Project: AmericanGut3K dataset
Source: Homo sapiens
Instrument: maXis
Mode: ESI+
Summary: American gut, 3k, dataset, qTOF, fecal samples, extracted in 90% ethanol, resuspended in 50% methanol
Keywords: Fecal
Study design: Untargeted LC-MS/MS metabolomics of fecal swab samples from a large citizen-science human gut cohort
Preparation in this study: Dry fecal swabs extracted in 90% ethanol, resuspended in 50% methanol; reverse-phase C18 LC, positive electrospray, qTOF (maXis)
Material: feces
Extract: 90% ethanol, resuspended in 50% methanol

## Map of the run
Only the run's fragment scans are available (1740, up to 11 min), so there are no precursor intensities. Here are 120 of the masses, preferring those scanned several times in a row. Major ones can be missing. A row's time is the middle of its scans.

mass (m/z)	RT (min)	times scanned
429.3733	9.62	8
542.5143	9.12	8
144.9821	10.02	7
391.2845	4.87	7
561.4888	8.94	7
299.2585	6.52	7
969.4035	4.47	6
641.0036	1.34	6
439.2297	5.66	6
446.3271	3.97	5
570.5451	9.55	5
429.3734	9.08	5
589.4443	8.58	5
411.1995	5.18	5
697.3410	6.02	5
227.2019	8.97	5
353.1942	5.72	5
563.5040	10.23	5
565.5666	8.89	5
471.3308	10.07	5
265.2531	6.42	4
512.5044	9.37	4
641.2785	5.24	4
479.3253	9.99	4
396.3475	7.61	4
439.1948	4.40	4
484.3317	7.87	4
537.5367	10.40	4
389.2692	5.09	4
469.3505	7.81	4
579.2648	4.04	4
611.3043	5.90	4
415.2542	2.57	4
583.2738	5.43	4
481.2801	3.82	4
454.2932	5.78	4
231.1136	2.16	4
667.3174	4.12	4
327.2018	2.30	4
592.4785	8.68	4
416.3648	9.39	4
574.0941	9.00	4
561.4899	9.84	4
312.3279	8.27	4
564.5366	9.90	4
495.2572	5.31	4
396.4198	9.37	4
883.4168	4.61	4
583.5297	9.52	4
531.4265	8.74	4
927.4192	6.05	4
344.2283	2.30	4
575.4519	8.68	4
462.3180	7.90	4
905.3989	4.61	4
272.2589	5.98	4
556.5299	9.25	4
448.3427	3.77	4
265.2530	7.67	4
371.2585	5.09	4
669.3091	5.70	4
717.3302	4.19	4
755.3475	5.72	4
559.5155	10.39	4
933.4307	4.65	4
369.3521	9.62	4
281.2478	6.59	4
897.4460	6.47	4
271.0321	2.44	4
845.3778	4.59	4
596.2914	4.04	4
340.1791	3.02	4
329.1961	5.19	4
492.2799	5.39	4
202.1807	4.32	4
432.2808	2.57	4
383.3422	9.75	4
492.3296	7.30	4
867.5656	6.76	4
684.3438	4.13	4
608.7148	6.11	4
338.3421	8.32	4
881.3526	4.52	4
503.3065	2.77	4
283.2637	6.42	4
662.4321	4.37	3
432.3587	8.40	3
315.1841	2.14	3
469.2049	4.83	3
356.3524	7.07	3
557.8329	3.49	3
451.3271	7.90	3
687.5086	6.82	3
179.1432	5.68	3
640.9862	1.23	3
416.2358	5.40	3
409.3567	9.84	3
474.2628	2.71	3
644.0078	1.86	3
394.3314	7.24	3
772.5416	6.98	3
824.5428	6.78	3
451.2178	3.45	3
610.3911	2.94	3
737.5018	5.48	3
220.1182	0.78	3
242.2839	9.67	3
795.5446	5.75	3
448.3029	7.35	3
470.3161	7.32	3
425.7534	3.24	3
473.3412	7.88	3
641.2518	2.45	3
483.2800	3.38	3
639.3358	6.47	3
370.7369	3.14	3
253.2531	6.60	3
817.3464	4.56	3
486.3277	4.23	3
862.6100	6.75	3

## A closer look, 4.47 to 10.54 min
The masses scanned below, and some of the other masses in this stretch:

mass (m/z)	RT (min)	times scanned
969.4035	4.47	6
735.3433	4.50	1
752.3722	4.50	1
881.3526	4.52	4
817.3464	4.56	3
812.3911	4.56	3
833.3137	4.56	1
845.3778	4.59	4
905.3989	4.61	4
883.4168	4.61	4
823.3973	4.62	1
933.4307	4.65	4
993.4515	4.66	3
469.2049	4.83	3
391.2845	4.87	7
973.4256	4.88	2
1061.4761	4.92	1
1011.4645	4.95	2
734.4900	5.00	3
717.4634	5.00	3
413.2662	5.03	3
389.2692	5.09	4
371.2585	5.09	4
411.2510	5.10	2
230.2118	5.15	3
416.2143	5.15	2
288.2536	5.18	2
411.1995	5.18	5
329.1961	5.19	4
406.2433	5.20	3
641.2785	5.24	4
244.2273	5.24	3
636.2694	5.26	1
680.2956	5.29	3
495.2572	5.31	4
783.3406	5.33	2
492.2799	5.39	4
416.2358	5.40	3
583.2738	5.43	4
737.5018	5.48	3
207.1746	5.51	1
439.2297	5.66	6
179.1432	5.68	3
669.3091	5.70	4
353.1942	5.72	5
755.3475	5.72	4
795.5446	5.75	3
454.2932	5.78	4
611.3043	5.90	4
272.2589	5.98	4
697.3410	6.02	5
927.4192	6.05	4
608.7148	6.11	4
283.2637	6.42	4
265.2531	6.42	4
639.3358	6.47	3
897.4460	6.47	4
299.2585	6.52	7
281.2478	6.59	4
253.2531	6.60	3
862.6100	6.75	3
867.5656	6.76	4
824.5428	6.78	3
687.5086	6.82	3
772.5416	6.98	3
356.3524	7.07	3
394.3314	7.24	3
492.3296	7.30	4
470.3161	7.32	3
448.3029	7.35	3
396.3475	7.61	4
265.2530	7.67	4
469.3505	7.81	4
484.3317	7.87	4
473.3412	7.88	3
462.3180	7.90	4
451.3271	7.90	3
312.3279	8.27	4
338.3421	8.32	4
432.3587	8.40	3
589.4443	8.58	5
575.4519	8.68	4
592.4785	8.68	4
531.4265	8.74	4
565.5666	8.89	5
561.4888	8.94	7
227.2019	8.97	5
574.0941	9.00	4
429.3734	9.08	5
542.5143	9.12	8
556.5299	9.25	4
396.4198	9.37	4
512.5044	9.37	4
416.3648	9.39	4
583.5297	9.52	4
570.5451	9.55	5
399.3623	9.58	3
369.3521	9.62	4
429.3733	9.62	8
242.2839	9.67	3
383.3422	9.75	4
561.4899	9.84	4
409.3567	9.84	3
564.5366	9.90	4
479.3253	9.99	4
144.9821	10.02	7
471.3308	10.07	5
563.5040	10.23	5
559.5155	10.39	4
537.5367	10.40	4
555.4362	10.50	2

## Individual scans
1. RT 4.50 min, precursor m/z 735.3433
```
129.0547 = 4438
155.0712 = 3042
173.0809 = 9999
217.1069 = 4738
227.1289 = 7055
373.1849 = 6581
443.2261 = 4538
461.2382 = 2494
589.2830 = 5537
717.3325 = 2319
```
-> Ion C37H45F2N8O6+; neutral C37H44F2N8O6, RDBE 19; structure open.
Peaks:
- 129.0547: C6H9O3+
- 173.0809: C8H13O4+
- 717.3325: C37H43F2N8O5+ (H2O lost)

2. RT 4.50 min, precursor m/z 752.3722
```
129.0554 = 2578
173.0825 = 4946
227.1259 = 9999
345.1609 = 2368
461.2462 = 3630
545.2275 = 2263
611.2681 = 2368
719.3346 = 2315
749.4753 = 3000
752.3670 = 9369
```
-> Small ions: 173.0825 C9H9N4+, 129.0554 C6H9O3+.

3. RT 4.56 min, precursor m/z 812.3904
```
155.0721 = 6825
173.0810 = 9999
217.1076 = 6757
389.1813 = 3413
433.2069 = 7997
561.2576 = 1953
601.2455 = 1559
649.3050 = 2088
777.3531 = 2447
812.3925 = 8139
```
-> Mass differences fit H2O + NH3 to 777.3531.

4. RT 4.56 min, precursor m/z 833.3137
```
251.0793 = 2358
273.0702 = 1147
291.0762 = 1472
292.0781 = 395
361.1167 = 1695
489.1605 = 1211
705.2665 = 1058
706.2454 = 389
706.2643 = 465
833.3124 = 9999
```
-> Not annotated.

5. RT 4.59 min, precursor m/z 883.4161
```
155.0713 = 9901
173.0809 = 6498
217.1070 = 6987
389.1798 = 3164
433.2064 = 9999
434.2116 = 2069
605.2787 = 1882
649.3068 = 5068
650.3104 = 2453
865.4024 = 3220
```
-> Ion formula probably C40H67O21+.
Peaks:
- 155.0713: C8H11O3+
- 173.0809: C8H13O4+
- 217.1070: C10H17O5+
- 389.1798: C18H29O9+
- 433.2064: C20H33O10+
- 649.3068: C30H49O15+

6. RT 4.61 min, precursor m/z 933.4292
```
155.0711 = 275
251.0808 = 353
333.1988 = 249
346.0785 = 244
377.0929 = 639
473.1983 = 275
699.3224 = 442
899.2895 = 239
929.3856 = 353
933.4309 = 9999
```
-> Small ions: 155.0711 C8H11O3+.

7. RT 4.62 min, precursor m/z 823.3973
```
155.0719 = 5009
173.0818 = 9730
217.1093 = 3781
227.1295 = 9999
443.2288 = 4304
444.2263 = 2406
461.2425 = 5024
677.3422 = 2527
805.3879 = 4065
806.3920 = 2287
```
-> Mass differences fit H2O to 805.3879, C6H10O4 to 677.3422.

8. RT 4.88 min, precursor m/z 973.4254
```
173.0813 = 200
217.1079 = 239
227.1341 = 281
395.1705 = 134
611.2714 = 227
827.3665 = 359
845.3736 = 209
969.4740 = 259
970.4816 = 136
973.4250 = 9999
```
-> Mass differences fit C6H10O4 to 827.3665. Small ions: 173.0813 C8H13O4+.

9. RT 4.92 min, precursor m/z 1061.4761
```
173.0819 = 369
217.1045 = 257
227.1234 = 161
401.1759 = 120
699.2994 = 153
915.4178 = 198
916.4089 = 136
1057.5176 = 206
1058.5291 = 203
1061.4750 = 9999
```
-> Mass differences fit C6H10O4 to 915.4178.

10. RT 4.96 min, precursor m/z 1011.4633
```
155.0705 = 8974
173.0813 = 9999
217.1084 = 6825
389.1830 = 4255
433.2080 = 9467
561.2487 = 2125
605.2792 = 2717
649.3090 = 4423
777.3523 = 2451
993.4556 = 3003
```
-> Mass differences fit H2O to 993.4556. Small ions: 173.0813 C8H13O4+, 155.0705 C8H11O3+.

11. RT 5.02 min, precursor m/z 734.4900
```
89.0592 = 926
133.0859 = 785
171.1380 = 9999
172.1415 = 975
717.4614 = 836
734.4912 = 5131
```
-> [M+NH4]+ of C34H68O15, probably CCCCCCCC(=O)OCCOCCOCCOCCOCCOCCOCCOCCOCCOCCOCCOCCOCCO.
Possible structures for C34H68O15 [M+NH4]+ (probability):
- CCCCCCCC(=O)OCCOCCOCCOCCOCCOCCOCCOCCOCCOCCOCCOCCOCCO, p=0.74
- CCCCC(CC)C(=O)OCCOCCOCCOCCOCCOCCOCCOCCOCCOCCOCCOCCOCCO, p=0.04
- something else, p=0.22
Peaks:
- 89.0592: C4H9O2+ (piece *CCOCCO)
- 133.0859: C6H13O3+ (piece *CCOCCOCCO)
- 171.1380: C10H19O2+ (piece *CCOC(=O)CCCCCCC)
- 717.4614: C34H69O15+ (NH3 lost)
- 734.4912: C34H72NO15+ (precursor)

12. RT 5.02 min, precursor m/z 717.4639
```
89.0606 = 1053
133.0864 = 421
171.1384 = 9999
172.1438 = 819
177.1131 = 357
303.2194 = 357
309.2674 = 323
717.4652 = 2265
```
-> Elutes with scan 11, and together they fit one molecule, C34H68O15, as [M+NH4]+ there and [M+H]+ here. The ion is then C34H69O15+.
Possible structures for C34H68O15 [M+H]+ (probability):
- CCCCCCCC(=O)OCCOCCOCCOCCOCCOCCOCCOCCOCCOCCOCCOCCOCCO, p=0.09
- CCCCC(CC)C(=O)OCCOCCOCCOCCOCCOCCOCCOCCOCCOCCOCCOCCOCCO, p=0.08
- something else, p=0.83
Peaks:
- 89.0606: C4H9O2+
- 133.0864: C6H13O3+
- 171.1384: C10H19O2+
- 717.4652: C34H69O15+ (precursor)

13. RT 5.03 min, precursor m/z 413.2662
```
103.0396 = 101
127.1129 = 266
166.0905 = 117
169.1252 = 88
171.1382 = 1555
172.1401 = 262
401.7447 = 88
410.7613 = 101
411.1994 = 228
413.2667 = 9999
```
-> Ion formula probably C24H38NaO4+.
Peaks:
- 103.0396: C4H7O3+
- 127.1129: C8H15O+
- 171.1382: C10H19O2+
- 413.2667: C24H38NaO4+ (precursor)

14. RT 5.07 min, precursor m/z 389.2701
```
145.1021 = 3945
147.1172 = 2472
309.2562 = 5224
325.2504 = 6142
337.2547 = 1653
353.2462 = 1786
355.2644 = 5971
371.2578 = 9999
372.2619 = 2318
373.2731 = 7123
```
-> The ion is C24H37O4+. Possibly formed in the source.

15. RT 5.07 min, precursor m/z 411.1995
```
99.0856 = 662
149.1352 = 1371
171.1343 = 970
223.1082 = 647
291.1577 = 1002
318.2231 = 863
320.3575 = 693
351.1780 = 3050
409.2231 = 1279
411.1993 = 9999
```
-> Ion formula probably C19H32NaO8+.

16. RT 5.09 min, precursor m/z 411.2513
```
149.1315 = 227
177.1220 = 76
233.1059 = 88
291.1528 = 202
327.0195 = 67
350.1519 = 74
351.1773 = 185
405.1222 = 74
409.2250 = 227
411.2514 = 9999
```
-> Ion formula probably C24H36NaO4+. A better scan would help confirm this.

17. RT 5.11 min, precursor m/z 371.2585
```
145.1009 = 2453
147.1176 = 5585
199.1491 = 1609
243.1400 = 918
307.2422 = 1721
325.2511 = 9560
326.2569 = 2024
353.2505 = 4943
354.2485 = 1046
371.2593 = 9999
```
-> The ion is C24H35O3+. A better scan would help confirm this.

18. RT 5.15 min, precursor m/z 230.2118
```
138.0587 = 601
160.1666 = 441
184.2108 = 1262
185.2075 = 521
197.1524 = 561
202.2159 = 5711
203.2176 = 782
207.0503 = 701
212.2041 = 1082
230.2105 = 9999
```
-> Likely formula C13H27NO2 ([M+H]+, ion C13H28NO2+). A better scan would help confirm this.
Peaks:
- 202.2159: C12H28NO+ (CO lost)
- 230.2105: C13H28NO2+ (precursor)

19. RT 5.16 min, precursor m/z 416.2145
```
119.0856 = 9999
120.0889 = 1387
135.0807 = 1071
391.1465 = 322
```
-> Small ions: 135.0807 C9H11O+, 119.0856 C9H11+.

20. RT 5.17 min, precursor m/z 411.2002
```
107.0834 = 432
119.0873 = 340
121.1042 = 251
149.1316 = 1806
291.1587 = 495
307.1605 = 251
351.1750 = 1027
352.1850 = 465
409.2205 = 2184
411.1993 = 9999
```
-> The ion is C19H32NaO8+. A better scan would help confirm this.

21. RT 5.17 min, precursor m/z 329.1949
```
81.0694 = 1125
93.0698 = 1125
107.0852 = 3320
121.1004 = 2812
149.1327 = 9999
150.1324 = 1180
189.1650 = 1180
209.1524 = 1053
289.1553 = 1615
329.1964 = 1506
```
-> Likely formula C17H28O6 ([M+H]+, ion C17H29O6+). A better scan would help confirm this.
Peaks:
- 81.0694: C6H9+
- 93.0698: C7H9+
- 107.0852: C8H11+
- 149.1327: C11H17+ (C6H12O6 lost)
- 189.1650: C14H21+ (C3H8O6 lost)
- 329.1964: C17H29O6+ (precursor)

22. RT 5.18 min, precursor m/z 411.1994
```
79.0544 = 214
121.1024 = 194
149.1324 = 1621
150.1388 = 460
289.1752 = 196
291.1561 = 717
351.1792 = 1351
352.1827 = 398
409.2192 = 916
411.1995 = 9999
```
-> Likely formula C19H32O8 ([M+Na]+, ion C19H32NaO8+). A better scan would help confirm this.
Peaks:
- 79.0544: C6H7+
- 149.1324: C11H17+
- 291.1561: C15H24NaO4+ (C4H8O4 lost)
- 351.1792: C17H28NaO6+ (C2H4O2 lost)
- 411.1995: C19H32NaO8+ (precursor)

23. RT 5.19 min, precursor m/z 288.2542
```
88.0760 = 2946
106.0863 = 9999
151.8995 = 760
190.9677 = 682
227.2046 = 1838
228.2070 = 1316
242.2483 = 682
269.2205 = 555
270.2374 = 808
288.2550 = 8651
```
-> [M+H]+ of C16H33NO3; a weak lead is CCCCCCCCCCCCCNC(CO)C(=O)O or something close to it. A better scan would help confirm this.
Possible structures for C16H33NO3 [M+H]+ (probability):
- CCCCCCCCCCCCCNC(CO)C(=O)O, p=0.09
- 2-(dodecylamino)-4-hydroxybutanoic acid, CCCCCCCCCCCCNC(CCO)C(=O)O, p=0.06
- something else, p=0.85
Peaks:
- 88.0760: C4H10NO+
- 106.0863: C4H12NO2+ (C12H22O lost)
- 242.2483: C15H32NO+ (CH2O2 lost)
- 288.2550: C16H34NO3+ (precursor)

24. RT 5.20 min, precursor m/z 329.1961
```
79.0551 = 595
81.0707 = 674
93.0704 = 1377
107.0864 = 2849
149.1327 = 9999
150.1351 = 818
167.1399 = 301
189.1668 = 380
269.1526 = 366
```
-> Likely formula C17H28O6 ([M+H]+, ion C17H29O6+). Likely class: Carboxylic acids and derivatives.
Peaks:
- 79.0551: C6H7+
- 81.0707: C6H9+
- 93.0704: C7H9+
- 107.0864: C8H11+
- 149.1327: C11H17+ (C6H12O6 lost)

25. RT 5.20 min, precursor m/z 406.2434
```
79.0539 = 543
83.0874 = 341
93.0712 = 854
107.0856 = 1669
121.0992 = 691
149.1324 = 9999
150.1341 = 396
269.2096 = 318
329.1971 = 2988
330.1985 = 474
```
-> Elutes with scan 22, and together they fit one molecule, C19H32O8, as [M+Na]+ there and [M+NH4]+ here. That would make the ion C19H36NO8+.
Peaks:
- 79.0539: C6H7+
- 107.0856: C8H11+
- 149.1324: C11H17+
- 329.1971: C17H29O6+ (C2H7NO2 lost)

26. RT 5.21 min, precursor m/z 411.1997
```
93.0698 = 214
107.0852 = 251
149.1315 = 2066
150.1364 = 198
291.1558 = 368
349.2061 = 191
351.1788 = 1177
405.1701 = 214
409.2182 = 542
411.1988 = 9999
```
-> The ion is C19H32NaO8+. A better scan would help confirm this.

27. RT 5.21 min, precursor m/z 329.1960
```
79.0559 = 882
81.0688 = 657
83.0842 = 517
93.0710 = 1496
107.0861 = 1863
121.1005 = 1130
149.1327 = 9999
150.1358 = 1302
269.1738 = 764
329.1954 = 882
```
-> Likely formula C17H28O6 ([M+H]+, ion C17H29O6+). A better scan would help confirm this.
Peaks:
- 93.0710: C7H9+
- 107.0861: C8H11+
- 121.1005: C9H13+
- 149.1327: C11H17+ (C6H12O6 lost)
- 329.1954: C17H29O6+ (precursor)

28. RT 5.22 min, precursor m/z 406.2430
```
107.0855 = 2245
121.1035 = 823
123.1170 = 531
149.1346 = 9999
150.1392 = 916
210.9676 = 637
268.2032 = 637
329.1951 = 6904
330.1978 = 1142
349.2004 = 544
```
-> Appears at about the same time as scan 22, and together they fit one molecule, C19H32O8, as [M+Na]+ there and [M+NH4]+ here. So this ion is probably C19H36NO8+.

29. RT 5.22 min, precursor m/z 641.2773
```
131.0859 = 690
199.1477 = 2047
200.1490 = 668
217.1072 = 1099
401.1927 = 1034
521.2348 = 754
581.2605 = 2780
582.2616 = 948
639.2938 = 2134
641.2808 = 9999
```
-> Small ions: 131.0859 C10H11+.

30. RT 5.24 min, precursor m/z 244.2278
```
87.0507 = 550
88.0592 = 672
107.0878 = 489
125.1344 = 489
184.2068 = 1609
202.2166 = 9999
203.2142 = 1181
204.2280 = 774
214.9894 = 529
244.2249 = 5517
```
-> Tentative formulas, best first: C14H30NO2+, score 0.77. If right, neutral C14H29NO2, [M+H]+. Assuming C14H30NO2+: fragment formulas: 202.2166 C12H28NO+, 184.2068 C12H26N+. Mass differences fit C2H2O to 202.2166, C2H4O2 to 184.2068.

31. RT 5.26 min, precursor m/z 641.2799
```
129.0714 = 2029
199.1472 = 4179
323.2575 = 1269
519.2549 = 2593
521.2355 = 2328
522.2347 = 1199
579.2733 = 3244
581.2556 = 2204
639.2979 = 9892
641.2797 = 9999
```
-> Not annotated.

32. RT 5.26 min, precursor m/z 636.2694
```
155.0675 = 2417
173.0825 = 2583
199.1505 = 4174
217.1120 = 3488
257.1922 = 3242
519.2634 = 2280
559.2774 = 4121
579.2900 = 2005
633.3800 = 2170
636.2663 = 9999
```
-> Small ions: 173.0825 C9H9N4+.

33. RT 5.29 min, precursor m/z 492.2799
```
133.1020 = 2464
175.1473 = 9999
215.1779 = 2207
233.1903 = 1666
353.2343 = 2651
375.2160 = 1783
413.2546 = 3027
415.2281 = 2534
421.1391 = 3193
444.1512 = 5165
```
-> Ion formula probably C23H42NO10+.

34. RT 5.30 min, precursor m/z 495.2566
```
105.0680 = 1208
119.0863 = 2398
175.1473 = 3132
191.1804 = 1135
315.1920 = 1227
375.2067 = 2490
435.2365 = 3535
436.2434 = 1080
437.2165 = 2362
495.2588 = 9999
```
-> Ion formula probably C24H40NaO9+.

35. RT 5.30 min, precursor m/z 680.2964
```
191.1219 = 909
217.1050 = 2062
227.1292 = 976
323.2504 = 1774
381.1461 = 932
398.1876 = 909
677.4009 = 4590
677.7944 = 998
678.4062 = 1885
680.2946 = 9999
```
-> No confident match or formula.

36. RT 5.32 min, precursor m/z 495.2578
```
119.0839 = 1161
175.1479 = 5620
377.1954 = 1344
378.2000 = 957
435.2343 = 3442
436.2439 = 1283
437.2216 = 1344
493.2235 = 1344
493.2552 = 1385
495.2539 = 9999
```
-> Unassigned.

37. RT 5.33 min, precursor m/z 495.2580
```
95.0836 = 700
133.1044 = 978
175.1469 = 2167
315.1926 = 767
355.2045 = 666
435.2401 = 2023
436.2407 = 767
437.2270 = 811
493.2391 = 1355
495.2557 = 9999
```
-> Ion formula probably C24H40NaO9+. A better scan would help confirm this.

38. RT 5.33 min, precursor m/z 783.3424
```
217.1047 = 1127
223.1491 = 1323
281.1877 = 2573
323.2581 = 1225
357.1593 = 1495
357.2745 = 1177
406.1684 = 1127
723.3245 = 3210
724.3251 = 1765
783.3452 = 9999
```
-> Ion formula probably C36H56NaO17+.

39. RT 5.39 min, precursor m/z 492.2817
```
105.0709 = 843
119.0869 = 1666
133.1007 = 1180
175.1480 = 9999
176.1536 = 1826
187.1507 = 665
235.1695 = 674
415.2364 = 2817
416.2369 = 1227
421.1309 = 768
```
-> Likely formula C23H38O10 ([M+NH4]+, ion C23H42NO10+). A better scan would help confirm this.
Peaks:
- 105.0709: C8H9+
- 133.1007: C10H13+
- 175.1480: C13H19+
- 235.1695: C15H23O2+

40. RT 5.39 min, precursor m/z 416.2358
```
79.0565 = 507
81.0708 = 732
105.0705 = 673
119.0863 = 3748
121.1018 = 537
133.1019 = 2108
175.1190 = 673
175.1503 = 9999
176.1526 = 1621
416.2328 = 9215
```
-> Ion formula probably C23H34N3O2S+. A better scan would help confirm this.

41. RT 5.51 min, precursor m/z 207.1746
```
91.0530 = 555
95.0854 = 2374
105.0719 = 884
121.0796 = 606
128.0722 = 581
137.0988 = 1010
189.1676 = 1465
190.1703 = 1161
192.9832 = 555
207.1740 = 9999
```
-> The ion is C14H23O+.

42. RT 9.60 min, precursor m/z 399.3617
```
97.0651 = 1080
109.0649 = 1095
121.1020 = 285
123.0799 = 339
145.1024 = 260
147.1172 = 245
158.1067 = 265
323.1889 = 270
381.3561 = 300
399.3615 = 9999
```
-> The ion is C28H47O+. Likely class: Steroids and steroid derivatives.
Possible structures for C28H46O [M+H]+ (probability):
- CCC(C)CCCC(C)C1CCC2C3CCC4=CC(=O)CCC4(C)C3CCC12C, p=0.20
- Dihydrotachysterol, CC1CCC(O)CC1=CC=C1CCCC2(C)C1CCC2C(C)C=CC(C)C(C)C, p=0.09
- CC(C)CCCC(C)C1CCC2C3C(C)CC4=CC(=O)CCC4(C)C3CCC12C, p=0.05
- campest-4-en-3-one, CC(C)C(C)CCC(C)C1CCC2C3CCC4=CC(=O)CCC4(C)C3CCC12C, p=0.05
- something else, p=0.61
Peaks:
- 97.0651: C6H9O+
- 109.0649: C7H9O+
- 121.1020: C9H13+
- 123.0799: C8H11O+
- 147.1172: C11H15+
- 399.3615: C28H47O+ (precursor)

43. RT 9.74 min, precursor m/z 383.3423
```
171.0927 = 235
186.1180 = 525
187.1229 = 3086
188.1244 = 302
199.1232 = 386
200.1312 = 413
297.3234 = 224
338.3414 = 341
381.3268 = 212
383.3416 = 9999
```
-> Ion formula probably C26H43N2+. A better scan would help confirm this.
Peaks:
- 171.0927: C11H11N2+
- 187.1229: C12H15N2+ (C14H28 lost)
- 199.1232: C13H15N2+ (C13H28 lost)
- 200.1312: C13H16N2+•
- 383.3416: C26H43N2+ (precursor)

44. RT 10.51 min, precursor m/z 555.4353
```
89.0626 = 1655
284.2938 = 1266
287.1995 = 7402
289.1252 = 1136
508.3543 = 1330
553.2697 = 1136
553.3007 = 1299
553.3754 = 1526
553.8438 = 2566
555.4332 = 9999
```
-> No confident match or formula.

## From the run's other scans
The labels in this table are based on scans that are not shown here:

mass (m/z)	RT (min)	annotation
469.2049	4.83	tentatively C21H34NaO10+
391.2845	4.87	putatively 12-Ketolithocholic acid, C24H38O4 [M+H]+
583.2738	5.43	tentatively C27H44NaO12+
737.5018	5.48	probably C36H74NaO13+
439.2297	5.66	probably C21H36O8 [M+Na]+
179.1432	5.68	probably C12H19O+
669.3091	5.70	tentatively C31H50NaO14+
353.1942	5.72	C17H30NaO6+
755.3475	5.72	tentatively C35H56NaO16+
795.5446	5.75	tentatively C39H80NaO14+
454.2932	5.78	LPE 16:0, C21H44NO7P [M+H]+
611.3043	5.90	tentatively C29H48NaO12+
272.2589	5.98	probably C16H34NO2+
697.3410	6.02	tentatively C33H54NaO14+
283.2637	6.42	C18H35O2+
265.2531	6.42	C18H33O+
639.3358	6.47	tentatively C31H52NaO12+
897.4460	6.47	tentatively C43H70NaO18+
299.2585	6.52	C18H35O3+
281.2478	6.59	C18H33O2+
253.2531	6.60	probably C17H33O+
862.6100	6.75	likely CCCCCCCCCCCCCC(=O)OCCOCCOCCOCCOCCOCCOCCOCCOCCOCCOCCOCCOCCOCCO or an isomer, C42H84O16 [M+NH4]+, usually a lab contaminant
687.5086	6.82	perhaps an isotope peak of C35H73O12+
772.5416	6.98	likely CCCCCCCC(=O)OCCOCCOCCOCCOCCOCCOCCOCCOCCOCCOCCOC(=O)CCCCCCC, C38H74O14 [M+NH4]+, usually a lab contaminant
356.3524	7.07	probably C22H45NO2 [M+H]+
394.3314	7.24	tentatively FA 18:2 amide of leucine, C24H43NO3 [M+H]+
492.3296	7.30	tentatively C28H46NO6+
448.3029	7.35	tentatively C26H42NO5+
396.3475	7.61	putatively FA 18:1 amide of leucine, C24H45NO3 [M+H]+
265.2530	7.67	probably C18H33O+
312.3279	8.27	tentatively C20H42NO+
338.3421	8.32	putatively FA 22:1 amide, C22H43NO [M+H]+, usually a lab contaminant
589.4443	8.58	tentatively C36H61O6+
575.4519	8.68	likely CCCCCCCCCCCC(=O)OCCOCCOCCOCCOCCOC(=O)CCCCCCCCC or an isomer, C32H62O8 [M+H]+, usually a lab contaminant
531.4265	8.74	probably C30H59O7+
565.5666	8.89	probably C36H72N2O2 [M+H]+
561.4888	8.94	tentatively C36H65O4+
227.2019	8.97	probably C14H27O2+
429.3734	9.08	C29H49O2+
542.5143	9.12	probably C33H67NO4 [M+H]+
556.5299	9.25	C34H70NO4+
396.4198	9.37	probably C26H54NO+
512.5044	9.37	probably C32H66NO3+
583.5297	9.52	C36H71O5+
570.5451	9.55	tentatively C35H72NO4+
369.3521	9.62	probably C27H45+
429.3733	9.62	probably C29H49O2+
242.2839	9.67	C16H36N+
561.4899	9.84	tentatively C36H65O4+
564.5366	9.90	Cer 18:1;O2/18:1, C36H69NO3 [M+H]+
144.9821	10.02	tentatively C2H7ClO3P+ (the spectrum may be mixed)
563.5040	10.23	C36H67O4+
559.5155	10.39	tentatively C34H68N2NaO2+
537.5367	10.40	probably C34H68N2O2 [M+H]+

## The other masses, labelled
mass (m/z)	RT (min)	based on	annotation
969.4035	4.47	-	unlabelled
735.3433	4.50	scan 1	C37H45F2N8O6+
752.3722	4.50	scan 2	unlabelled
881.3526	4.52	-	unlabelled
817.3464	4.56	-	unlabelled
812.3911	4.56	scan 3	unlabelled
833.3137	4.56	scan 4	unlabelled
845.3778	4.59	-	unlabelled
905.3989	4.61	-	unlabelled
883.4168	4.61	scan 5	tentatively C40H67O21+
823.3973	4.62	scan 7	unlabelled
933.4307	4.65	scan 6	unlabelled
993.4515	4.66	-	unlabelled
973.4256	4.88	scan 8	unlabelled
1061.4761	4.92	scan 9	unlabelled
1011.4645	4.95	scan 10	unlabelled
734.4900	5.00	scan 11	likely CCCCCCCC(=O)OCCOCCOCCOCCOCCOCCOCCOCCOCCOCCOCCOCCOCCO, C34H68O15 [M+NH4]+, usually a lab contaminant
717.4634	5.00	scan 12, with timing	probably [M+H]+ of the molecule that gives 734.4900 (C34H68O15), usually a lab contaminant
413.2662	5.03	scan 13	tentatively C24H38NaO4+
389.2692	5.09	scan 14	probably C24H37O4+
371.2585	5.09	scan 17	probably C24H35O3+
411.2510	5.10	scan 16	tentatively C24H36NaO4+
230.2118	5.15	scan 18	probably C13H27NO2 [M+H]+
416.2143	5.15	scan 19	unlabelled
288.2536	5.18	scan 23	tentatively CCCCCCCCCCCCCNC(CO)C(=O)O or an isomer, C16H33NO3 [M+H]+
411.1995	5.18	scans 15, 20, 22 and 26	probably C19H32O8 [M+Na]+
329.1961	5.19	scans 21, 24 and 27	probably C17H28O6 [M+H]+
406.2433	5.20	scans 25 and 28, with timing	probably [M+NH4]+ of the molecule that gives 411.1995 (C19H32O8)
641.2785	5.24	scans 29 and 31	unlabelled
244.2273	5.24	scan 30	unlabelled
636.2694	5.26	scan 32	unlabelled
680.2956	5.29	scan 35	unlabelled
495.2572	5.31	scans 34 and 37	tentatively C24H40NaO9+
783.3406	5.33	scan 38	tentatively C36H56NaO17+
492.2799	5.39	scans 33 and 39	probably C23H38O10 [M+NH4]+
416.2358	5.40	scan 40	tentatively C23H34N3O2S+
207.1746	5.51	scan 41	probably C14H23O+
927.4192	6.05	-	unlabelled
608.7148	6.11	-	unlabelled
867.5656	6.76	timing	probably [M+Na]+ of the molecule that gives 862.6100 (C42H84O16), usually a lab contaminant
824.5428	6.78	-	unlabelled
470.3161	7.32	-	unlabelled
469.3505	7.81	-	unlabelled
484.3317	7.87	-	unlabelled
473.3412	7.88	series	probably an ethoxylated polymer, in a series 44.026 Da apart in neutral mass
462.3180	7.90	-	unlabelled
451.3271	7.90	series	probably an ethoxylated polymer, in a series 44.026 Da apart in neutral mass
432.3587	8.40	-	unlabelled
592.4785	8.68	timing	probably [M+NH4]+ of the molecule that gives 575.4519 (C32H62O8), usually a lab contaminant
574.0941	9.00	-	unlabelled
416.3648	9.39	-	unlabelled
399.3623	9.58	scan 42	C28H47O+
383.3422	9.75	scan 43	tentatively C26H43N2+
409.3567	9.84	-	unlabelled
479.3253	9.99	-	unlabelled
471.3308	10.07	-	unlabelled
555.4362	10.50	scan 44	unlabelled

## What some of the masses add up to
- At 5.00 min, 2 masses probably come from one molecule, likely CCCCCCCC(=O)OCCOCCOCCOCCOCCOCCOCCOCCOCCOCCOCCOCCOCCO (C34H68O15), usually a lab contaminant: 734.4900 [M+NH4]+ and 717.4634 [M+H]+.
- At 5.18 min, 2 masses probably come from one molecule, C19H32O8: 411.1995 [M+Na]+ and 406.2433 [M+NH4]+.
- At 6.75 min, 2 masses probably come from one molecule, likely CCCCCCCCCCCCCC(=O)OCCOCCOCCOCCOCCOCCOCCOCCOCCOCCOCCOCCOCCOCCO or an isomer (C42H84O16), usually a lab contaminant: 862.6100 [M+NH4]+ and 867.5656 [M+Na]+.
- At 8.68 min, 2 masses probably come from one molecule, likely CCCCCCCCCCCC(=O)OCCOCCOCCOCCOCCOC(=O)CCCCCCCCC or an isomer (C32H62O8), usually a lab contaminant: 575.4519 [M+H]+ and 592.4785 [M+NH4]+.